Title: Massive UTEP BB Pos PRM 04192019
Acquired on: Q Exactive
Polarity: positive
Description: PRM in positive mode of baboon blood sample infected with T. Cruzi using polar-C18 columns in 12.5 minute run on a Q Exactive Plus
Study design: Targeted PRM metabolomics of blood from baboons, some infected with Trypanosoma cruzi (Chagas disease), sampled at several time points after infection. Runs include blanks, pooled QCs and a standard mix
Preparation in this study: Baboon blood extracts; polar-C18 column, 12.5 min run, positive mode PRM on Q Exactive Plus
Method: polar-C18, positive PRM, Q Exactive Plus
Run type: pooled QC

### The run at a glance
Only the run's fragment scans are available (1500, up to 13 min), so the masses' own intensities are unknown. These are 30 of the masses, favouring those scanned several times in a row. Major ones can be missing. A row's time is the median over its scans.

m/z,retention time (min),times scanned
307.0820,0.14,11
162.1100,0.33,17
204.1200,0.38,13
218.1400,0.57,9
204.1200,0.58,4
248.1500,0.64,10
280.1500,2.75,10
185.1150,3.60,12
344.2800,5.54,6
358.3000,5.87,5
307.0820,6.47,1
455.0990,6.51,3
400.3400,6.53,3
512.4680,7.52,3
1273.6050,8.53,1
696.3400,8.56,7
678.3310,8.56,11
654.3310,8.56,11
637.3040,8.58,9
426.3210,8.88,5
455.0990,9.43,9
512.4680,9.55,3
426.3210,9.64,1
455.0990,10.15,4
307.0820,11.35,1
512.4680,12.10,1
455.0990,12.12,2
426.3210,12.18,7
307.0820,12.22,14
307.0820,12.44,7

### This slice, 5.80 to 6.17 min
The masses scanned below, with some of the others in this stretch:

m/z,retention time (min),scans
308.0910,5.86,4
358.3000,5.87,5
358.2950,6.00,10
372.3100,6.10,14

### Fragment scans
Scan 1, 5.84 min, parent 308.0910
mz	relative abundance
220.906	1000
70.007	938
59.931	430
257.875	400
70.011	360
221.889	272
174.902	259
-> Ion formula probably C16H15NNaO4+. This ion alone may not settle the call. Some main peaks are unassigned, so the spectrum may be mixed.

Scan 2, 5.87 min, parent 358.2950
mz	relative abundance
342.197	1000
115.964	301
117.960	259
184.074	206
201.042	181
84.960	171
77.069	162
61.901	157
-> Ion formula C20H40NO4+; adduct and structure open. A better scan would help confirm this.

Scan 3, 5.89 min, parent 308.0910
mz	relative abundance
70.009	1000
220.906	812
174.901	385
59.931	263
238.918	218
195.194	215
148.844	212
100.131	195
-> Ion formula probably C16H15NNaO4+. This ion alone may not settle the call. Some main peaks are unassigned, so the spectrum may be mixed.

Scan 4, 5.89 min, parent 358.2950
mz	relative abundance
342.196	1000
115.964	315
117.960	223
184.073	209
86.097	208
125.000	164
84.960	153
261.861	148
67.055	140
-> Ion formula C20H40NO4+; adduct and structure open. A better scan would help confirm this.

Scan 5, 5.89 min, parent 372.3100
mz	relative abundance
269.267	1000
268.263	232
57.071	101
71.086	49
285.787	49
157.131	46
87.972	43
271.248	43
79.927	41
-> Ion formula probably C21H42NO4+. A better scan would help confirm this.

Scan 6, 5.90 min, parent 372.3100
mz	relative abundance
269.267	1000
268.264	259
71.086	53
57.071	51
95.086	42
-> Ion formula probably C21H42NO4+. A better scan would help confirm this.

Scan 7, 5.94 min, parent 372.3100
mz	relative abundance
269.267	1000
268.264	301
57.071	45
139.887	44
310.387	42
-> Ion formula probably C21H42NO4+. A better scan would help confirm this.

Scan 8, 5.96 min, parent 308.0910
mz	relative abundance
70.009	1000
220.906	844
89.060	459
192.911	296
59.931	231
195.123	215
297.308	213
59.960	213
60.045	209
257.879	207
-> Ion formula C16H15NNaO4+; adduct and structure open. This ion alone may not settle the call. Some main peaks are unassigned, so the spectrum may be mixed.

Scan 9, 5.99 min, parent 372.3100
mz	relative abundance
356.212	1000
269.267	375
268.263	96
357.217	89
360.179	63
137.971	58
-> Ion formula probably C21H42NO4+. A better scan would help confirm this.

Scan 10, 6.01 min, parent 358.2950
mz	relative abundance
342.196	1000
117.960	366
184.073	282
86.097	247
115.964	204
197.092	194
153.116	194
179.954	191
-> Ion formula C20H40NO4+; adduct and structure open. A better scan would help confirm this.

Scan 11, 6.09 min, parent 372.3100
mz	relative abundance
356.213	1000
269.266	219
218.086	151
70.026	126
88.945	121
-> Ion formula probably C21H42NO4+. A better scan would help confirm this.

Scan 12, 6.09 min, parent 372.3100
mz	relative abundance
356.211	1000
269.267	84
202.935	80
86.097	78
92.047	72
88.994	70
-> Ion formula probably C21H42NO4+. A better scan would help confirm this.

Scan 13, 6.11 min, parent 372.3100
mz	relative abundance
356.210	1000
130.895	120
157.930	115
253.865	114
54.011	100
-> Ion formula probably C21H42NO4+. A better scan would help confirm this.

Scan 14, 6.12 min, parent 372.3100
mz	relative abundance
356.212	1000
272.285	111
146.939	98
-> Ion formula probably C21H42NO4+. A better scan would help confirm this.

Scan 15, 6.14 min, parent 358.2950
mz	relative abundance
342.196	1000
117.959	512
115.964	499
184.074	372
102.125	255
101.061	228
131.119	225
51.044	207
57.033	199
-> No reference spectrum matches. No formula scored well.

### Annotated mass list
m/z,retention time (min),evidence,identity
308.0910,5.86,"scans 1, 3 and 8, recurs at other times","tentatively C16H15NNaO4+ (the spectrum may be mixed) (perhaps background, or a peak's tail)"
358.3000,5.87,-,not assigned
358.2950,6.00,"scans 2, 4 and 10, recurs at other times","probably C20H40NO4+ (perhaps background, or a peak's tail)"
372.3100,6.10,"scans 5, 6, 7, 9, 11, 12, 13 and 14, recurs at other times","tentatively C21H42NO4+ (perhaps background, or a peak's tail)"